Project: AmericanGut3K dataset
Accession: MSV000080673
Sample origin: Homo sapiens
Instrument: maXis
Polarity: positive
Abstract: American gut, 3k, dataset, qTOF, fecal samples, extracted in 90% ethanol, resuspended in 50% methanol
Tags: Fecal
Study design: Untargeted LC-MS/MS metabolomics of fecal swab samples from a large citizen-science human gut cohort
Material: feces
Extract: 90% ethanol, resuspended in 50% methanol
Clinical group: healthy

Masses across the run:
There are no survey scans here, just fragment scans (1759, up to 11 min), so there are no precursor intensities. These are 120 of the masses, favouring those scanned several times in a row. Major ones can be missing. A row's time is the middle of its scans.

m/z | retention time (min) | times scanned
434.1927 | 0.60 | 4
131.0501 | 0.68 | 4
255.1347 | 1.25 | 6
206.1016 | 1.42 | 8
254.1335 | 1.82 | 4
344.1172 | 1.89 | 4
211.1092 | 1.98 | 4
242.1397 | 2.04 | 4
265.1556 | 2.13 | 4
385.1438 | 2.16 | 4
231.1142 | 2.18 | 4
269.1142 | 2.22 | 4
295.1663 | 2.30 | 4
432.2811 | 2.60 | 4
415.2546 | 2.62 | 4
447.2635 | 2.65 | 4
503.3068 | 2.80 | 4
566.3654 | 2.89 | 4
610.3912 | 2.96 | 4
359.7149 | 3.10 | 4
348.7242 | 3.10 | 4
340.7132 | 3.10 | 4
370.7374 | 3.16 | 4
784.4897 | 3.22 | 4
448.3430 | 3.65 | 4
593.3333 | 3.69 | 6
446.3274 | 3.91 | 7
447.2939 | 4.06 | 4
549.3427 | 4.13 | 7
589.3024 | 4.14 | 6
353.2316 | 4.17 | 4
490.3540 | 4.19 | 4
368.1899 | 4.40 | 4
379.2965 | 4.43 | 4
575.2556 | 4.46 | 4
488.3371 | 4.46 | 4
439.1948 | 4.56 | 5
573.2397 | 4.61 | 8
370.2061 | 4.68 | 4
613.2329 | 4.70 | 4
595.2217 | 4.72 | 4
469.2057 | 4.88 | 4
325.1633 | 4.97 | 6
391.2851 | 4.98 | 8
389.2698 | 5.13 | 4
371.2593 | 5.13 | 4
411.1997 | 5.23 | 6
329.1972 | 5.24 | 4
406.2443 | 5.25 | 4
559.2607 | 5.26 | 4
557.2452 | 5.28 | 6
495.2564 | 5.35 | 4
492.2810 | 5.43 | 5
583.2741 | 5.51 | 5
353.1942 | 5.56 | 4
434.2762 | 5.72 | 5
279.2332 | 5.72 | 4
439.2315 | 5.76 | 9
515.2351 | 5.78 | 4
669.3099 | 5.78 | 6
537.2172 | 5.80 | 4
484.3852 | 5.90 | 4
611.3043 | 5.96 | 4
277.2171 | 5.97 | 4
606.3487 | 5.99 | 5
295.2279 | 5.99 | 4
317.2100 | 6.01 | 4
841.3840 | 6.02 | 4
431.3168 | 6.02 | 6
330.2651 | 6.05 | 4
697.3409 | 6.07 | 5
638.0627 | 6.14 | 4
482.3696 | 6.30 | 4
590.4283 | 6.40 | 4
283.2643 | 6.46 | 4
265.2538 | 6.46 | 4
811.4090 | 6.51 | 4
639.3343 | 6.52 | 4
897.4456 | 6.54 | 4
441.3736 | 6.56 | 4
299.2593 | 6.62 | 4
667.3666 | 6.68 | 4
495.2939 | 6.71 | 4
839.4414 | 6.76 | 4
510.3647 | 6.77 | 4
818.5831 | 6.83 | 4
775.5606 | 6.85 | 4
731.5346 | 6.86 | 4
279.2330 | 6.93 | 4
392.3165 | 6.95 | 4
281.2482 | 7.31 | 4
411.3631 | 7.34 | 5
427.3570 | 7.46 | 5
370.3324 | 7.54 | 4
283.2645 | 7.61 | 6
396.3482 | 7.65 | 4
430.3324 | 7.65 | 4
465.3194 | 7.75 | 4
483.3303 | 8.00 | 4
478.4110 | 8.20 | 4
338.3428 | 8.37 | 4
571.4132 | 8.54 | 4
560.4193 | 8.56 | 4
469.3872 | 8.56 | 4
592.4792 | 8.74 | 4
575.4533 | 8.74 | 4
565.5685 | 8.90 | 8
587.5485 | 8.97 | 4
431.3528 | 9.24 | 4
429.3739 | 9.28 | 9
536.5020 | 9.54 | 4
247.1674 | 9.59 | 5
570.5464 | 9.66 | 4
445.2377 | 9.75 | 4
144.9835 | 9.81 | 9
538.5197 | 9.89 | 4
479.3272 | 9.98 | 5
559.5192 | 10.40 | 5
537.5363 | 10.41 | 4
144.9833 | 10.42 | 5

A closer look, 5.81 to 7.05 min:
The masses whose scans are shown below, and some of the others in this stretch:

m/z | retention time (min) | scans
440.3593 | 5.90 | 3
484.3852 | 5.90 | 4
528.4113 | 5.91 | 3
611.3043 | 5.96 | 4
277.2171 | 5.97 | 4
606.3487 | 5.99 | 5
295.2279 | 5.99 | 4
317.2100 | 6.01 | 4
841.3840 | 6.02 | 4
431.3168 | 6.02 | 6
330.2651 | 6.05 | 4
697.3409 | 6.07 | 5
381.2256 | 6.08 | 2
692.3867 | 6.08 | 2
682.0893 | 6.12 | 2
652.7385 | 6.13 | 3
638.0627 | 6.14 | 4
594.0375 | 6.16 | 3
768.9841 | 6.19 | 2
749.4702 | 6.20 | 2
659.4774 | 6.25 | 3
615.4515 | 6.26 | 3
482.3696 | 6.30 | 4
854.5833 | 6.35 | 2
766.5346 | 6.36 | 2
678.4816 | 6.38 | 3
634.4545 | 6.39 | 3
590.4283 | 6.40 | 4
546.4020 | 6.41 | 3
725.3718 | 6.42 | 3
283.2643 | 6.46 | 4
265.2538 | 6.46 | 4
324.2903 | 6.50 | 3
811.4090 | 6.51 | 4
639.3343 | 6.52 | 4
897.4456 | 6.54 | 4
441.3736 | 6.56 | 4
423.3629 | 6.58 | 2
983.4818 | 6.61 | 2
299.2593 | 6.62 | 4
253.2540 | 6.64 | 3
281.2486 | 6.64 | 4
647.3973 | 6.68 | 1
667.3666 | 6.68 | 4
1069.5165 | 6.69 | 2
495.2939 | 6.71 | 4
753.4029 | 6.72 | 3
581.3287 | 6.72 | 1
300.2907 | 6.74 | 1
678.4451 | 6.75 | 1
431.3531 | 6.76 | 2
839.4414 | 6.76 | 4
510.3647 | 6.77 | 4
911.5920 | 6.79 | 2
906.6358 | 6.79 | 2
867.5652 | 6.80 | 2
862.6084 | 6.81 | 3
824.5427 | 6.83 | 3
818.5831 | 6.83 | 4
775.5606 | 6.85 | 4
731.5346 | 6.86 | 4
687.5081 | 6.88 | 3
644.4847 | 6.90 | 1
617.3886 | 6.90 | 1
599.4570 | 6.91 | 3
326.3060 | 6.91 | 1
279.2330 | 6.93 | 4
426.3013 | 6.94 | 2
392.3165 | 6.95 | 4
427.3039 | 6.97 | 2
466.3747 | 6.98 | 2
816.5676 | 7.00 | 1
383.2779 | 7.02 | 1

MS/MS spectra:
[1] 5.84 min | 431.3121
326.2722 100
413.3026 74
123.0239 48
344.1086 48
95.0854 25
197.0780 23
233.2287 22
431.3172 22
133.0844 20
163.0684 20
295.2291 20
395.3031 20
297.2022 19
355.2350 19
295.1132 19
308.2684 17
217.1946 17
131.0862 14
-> Best ion formula, uncertain: C22H43N2O6+. A better scan would help confirm this. Confidence 0.79.
Assigned peaks:
- m/z 431.3172 C22H43N2O6+ (precursor)
- m/z 413.3026 C22H41N2O5+ (H2O lost)
- m/z 326.2722 C19H36NO3+ (C3H7NO3 lost)
- m/z 297.2022 C12H29N2O6+ (C10H14 lost)
- m/z 295.2291 C18H31O3+ (C4H12N2O3 lost)
- m/z 233.2287 C17H29+ (C5H14N2O6 lost)
- m/z 197.0780 C5H13N2O6+
- m/z 131.0862 C10H11+
- m/z 95.0854 C7H11+

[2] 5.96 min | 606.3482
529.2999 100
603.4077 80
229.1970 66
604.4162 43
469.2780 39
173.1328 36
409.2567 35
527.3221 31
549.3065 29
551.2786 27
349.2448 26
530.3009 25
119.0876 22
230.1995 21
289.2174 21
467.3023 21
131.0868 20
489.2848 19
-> Best ion formula, uncertain: C29H52NO12+. A better scan would help confirm this.

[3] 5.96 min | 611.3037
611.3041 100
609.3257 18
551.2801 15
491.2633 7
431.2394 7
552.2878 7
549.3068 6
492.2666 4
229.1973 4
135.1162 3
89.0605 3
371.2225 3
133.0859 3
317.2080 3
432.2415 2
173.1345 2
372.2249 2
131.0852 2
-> Best ion formula, uncertain: C29H48NaO12+. A better scan would help confirm this.

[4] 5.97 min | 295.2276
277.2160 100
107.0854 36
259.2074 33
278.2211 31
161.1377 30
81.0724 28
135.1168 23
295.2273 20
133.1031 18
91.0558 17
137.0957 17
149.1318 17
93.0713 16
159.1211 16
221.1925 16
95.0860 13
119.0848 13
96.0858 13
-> Ion formula C18H31O3+; adduct and structure open.

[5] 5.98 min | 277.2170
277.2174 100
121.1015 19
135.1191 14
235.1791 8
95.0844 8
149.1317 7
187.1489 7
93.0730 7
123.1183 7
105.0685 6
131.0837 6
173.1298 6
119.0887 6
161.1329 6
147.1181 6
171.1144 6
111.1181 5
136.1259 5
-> Ion formula C18H29O2+; adduct and structure open.

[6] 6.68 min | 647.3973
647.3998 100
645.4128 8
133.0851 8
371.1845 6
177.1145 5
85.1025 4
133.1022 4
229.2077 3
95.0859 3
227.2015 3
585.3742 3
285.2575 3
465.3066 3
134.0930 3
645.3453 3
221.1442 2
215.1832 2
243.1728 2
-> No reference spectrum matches. No formula scored well. By mass alone: 133.1022 C10H13+, 95.0859 C7H11+, 85.1025 C6H13+.

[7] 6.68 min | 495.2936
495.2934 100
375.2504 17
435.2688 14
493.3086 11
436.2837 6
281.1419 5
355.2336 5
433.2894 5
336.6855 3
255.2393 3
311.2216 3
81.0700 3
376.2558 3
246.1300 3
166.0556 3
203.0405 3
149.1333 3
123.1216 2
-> Best ion formula, uncertain: C25H44NaO8+. A better scan would help confirm this.

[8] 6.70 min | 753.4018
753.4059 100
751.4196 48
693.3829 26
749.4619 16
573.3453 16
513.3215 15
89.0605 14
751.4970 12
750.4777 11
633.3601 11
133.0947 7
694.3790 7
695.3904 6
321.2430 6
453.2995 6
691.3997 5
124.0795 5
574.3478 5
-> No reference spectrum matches. No formula scored well. Losses from the precursor: C2H4O2 to 693.3829. By mass alone: 89.0605 C4H9O2+.

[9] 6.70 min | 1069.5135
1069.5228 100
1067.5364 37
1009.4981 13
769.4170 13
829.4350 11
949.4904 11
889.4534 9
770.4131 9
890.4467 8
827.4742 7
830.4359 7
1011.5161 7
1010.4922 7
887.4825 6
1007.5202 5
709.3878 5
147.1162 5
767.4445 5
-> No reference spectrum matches. No formula scored well. Losses from the precursor: C2H4O2 to 1009.4981, C6H12O6 to 889.4534.

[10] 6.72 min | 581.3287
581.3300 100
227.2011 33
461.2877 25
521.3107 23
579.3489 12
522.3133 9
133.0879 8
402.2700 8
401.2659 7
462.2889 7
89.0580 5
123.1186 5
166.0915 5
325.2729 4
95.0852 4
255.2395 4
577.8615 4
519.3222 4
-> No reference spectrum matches. No formula scored well. Losses from the precursor: C2H4O2 to 521.3107, C6H12O6 to 401.2659.

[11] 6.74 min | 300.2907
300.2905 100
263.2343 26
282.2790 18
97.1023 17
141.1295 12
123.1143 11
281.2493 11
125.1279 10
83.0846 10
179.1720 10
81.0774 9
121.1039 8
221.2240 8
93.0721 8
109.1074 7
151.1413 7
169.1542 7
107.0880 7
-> Ion formula C18H38NO2+; adduct and structure open.

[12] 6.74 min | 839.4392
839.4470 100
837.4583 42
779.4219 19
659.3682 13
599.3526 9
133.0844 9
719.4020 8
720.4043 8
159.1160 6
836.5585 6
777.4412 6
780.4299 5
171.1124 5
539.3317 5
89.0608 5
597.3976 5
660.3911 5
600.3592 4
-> Best ion formula, uncertain: C41H68NaO16+. A better scan would help confirm this.

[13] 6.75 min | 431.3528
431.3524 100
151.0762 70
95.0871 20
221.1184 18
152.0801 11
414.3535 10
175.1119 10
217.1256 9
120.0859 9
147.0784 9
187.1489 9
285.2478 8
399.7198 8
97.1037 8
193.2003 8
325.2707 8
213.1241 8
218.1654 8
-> Ion formula C28H47O3+; adduct and structure open.

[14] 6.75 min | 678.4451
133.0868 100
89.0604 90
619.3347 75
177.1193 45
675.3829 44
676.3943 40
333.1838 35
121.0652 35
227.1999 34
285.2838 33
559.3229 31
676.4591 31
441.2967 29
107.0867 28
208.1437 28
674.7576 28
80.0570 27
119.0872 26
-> Best ion formula, uncertain: C32H65NNaO12+. This ion alone may not settle the call.

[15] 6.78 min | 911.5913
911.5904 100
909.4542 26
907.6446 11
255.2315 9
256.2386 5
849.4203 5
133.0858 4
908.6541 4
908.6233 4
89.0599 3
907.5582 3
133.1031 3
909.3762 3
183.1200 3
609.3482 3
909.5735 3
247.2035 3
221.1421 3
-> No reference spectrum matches. No formula scored well. By mass alone: 89.0599 C4H9O2+.

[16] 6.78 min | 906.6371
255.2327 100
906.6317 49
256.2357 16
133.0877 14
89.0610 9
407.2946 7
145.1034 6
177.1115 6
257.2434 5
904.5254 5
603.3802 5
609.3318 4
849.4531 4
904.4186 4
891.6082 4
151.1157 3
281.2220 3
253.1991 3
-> [2M+NH4]+ of C31H40O2; a weak lead is Menaquinone-4, CC(C)=CCCC(C)=CCCC(C)=CCCC(C)=CCC1=C(C)C(=O)c2ccccc2C1=O or something close to it. This ion alone may not settle the call. Confidence 0.63.
Assigned peaks:
- m/z 255.2327 C16H31O2+

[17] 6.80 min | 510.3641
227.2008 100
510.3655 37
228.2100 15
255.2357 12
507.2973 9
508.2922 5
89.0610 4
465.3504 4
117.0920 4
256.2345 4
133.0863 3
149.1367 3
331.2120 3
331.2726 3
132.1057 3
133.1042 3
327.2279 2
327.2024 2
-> Best ion formula, uncertain: C25H52NO9+. Confidence 0.66.
Chance of each structure for C25H48O9 [M+NH4]+:
- 0.42 CCCCCCCCCCCC(=O)OCCOCCOCCOCCOCCOCC(=O)OC
- 0.12 CCCCCCCCCCCC(=O)OCCOCCOCCOCCOCCOCCC(=O)O
- 0.46 something else
Assigned peaks:
- m/z 510.3655 C25H52NO9+ (precursor)
- m/z 227.2008 C14H27O2+
- m/z 89.0610 C4H9O2+

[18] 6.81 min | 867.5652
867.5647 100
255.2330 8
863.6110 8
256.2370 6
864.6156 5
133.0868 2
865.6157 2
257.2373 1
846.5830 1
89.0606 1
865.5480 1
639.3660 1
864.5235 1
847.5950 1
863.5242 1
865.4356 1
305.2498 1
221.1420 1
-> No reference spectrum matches. No formula scored well. By mass alone: 133.0868 C6H13O3+, 89.0606 C4H9O2+.

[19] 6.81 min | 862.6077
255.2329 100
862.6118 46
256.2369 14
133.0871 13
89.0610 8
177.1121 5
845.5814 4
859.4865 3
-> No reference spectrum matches. No formula scored well. By mass alone: 133.0871 C6H13O3+, 89.0610 C4H9O2+.

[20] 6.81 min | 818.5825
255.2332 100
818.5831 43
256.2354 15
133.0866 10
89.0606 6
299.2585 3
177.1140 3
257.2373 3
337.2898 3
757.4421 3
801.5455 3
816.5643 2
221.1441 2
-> Likely CCCCCCCCCCCCCC(=O)OCCOCCOCCOCCOCCOCCOCCOCCOCCOCCOCCOCCOCCO or a close isomer (C40H80O15, [M+NH4]+). Confidence 0.76. Class: Fatty Acyls.
Assigned peaks:
- m/z 818.5831 C40H84NO15+ (precursor)
- m/z 255.2332 C16H31O2+
- m/z 133.0866 C6H13O3+
- m/z 89.0606 C4H9O2+

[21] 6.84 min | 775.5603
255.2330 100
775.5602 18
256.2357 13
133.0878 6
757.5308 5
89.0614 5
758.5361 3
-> Best ion formula, uncertain: C39H81O14+. What was isolated is the M+2 isotope of that ion. Confidence 0.51.

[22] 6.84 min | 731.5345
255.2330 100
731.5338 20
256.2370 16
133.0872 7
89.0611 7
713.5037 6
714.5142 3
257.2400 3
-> Best ion formula, uncertain: C37H77O13+. What was isolated is the M+2 isotope of that ion. Confidence 0.70.

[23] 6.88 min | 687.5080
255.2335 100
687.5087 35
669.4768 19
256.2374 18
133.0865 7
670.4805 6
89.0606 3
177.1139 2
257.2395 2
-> Best ion formula, uncertain: C35H73O12+. What was isolated is the M+2 isotope of that ion. Confidence 0.70.

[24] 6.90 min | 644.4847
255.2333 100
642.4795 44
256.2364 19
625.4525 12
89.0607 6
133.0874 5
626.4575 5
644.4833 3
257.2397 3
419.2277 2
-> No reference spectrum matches. No formula scored well. By mass alone: 133.0874 C6H13O3+, 89.0607 C4H9O2+.

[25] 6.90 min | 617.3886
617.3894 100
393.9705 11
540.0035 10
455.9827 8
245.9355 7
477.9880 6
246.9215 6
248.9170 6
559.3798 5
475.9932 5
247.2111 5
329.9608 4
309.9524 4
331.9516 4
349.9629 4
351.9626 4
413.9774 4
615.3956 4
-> Best ion formula, uncertain: C30H58NaO11+. A better scan would help confirm this.

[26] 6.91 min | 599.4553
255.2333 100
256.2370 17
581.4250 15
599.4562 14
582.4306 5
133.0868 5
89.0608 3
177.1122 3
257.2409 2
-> Best ion formula, uncertain: C31H65O10+. What was isolated is the M+2 isotope of that ion. Confidence 0.65.

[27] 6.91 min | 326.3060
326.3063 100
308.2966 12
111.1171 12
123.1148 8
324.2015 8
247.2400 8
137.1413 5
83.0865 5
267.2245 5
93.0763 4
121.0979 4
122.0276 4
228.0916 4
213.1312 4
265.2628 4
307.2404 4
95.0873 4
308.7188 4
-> Ion formula C20H40NO2+; adduct and structure open.

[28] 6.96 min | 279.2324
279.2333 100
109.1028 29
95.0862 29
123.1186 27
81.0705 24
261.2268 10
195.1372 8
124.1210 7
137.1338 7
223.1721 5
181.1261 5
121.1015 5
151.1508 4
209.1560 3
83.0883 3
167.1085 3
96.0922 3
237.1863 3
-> Ion formula C18H31O2+; adduct and structure open. A better scan would help confirm this. Confidence 0.98.
Assigned peaks:
- m/z 279.2333 C18H31O2+ (precursor)
- m/z 237.1863 C15H25O2+ (C3H6 lost)
- m/z 167.1085 C10H15O2+ (C8H16 lost)
- m/z 137.1338 C10H17+ (C8H14O2 lost)
- m/z 121.1015 C9H13+ (C9H18O2 lost)
- m/z 109.1028 C8H13+ (C10H18O2 lost)
- m/z 95.0862 C7H11+ (C11H20O2 lost)
- m/z 81.0705 C6H9+ (C12H22O2 lost)

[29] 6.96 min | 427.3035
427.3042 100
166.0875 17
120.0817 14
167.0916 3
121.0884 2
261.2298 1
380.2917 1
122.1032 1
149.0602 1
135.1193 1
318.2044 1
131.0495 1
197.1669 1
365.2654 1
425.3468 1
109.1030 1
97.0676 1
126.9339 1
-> Probably FA 18:3 amide of phenylalanine, C27H39NO3, as [M+H]+. What was isolated is the M+1 isotope of that ion. Confidence 0.76.

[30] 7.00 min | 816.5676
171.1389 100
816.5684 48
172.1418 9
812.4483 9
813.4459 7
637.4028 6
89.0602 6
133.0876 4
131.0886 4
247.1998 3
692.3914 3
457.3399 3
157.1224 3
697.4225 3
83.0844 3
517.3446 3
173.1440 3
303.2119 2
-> [M+NH4]+ of C40H78O15; a weak lead is CCCCCCCC(=O)OCCOCCOCCOCCOCCOCCOCCOCCOCCOCCOCCOCCOC(=O)CCCCCCC or something close to it. A better scan would help confirm this. Confidence 0.52.
Chance of each structure for C40H78O15 [M+NH4]+:
- 0.35 CCCCCCCC(=O)OCCOCCOCCOCCOCCOCCOCCOCCOCCOCCOCCOCCOC(=O)CCCCCCC
- 0.09 CCCCCCCCCC(=O)OCCOCCOCCOCCOCCOCCOCCOCCOCCOCCOCCOCCOC(=O)CCCCC
- 0.09 CCCCC(CC)C(=O)OCCOCCOCCOCCOCCOCCOCCOCCOCCOCCOCCOCCOC(=O)C(CC)CCCC
- 0.07 CCCCCCCC(=O)OCCOCCOCCOCCOCCOCCOCCOCCOCCOCCOCCOCCOC(=O)C(CC)CCCC
- 0.40 something else
Assigned peaks:
- m/z 816.5684 C40H82NO15+ (precursor)
- m/z 171.1389 C10H19O2+
- m/z 133.0876 C6H13O3+
- m/z 89.0602 C4H9O2+

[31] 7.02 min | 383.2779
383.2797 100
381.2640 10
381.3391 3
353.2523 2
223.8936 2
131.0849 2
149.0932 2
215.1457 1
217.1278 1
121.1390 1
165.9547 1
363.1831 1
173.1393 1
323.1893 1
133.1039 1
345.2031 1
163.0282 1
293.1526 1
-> Best ion formula, uncertain: C22H39O5+. A better scan would help confirm this.

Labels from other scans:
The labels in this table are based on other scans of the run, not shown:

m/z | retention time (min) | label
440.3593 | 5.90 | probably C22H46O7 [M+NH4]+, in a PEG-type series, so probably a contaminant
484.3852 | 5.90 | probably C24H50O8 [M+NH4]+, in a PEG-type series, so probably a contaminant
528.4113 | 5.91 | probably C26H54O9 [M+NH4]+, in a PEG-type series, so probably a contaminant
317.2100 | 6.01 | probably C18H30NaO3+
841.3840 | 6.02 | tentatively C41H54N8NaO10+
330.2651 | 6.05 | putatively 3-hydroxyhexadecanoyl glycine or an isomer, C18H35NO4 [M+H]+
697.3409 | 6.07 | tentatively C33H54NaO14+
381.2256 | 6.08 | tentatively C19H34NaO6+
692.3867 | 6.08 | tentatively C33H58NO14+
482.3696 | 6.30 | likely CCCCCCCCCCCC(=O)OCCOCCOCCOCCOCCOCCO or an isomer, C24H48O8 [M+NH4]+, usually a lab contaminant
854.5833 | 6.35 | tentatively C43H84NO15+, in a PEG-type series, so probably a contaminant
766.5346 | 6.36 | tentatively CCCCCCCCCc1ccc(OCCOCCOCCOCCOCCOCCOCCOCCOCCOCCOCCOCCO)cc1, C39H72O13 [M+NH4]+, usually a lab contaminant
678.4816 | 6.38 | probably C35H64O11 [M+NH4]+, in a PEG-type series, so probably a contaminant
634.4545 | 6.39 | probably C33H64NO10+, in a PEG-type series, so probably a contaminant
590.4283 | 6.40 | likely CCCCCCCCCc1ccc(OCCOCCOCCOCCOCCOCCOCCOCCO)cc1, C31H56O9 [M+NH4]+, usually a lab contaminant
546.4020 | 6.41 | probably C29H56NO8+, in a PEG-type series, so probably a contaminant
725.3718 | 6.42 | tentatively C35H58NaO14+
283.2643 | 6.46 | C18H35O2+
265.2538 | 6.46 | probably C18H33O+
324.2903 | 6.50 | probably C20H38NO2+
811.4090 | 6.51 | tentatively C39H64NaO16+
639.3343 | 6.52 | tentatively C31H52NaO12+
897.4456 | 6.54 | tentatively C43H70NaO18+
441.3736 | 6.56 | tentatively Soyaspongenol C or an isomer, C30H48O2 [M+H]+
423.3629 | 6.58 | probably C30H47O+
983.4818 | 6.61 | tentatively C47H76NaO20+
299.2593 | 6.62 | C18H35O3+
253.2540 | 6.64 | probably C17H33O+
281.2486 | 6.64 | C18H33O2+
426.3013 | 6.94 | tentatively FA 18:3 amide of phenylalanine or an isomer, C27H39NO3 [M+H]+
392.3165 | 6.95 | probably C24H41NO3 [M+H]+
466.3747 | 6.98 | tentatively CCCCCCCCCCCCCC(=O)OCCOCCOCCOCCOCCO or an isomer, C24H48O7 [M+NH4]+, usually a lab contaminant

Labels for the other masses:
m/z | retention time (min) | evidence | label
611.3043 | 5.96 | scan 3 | tentatively C29H48NaO12+
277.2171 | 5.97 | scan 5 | probably C18H29O2+
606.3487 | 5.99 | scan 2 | tentatively C29H52NO12+
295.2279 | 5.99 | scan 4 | probably C18H31O3+
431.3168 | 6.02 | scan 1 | tentatively C22H43N2O6+
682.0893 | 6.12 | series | probably an ethoxylated polymer, in a series with steps of C2H4O
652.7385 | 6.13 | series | probably an ethoxylated polymer, in a series with steps of C2H4O
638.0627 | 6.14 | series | probably an ethoxylated polymer, in a series with steps of C2H4O
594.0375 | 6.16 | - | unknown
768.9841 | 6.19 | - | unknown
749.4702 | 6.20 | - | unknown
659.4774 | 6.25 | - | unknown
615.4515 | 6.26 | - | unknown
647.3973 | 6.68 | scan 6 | unknown
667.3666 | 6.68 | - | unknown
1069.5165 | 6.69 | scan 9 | unknown
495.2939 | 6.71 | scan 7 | tentatively C25H44NaO8+
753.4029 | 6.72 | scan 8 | unknown
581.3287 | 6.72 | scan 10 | unknown
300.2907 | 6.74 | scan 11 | probably C18H38NO2+
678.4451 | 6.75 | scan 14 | tentatively C32H65NNaO12+
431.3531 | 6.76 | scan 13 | probably C28H47O3+
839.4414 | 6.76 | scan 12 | tentatively C41H68NaO16+
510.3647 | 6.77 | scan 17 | tentatively C25H52NO9+
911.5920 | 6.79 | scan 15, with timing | probably [2M+Na]+ of the molecule that gives 906.6358 (tentatively Menaquinone-4 or an isomer)
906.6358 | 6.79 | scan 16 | tentatively Menaquinone-4 or an isomer, C31H40O2 [2M+NH4]+
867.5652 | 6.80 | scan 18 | unknown
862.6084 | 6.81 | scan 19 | unknown
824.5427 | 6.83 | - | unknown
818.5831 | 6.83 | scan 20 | likely CCCCCCCCCCCCCC(=O)OCCOCCOCCOCCOCCOCCOCCOCCOCCOCCOCCOCCOCCO or an isomer, C40H80O15 [M+NH4]+, usually a lab contaminant
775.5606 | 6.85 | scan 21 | perhaps an isotope peak of C39H81O14+
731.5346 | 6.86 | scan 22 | perhaps an isotope peak of C37H77O13+
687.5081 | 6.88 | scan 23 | perhaps an isotope peak of C35H73O12+
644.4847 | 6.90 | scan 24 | unknown
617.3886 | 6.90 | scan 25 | tentatively C30H58NaO11+
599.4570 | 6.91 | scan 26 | perhaps an isotope peak of C31H65O10+
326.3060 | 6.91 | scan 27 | probably C20H40NO2+
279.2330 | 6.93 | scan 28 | probably C18H31O2+
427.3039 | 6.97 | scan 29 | perhaps an isotope peak of C27H40NO3+
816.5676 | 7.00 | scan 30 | tentatively CCCCCCCC(=O)OCCOCCOCCOCCOCCOCCOCCOCCOCCOCCOCCOCCOC(=O)CCCCCCC or an isomer, C40H78O15 [M+NH4]+, usually a lab contaminant
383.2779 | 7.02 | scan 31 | tentatively C22H39O5+

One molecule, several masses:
- At 6.79 min, 2 masses probably come from one molecule, tentatively Menaquinone-4 or an isomer (C31H40O2): 906.6358 [2M+NH4]+ and 911.5920 [2M+Na]+.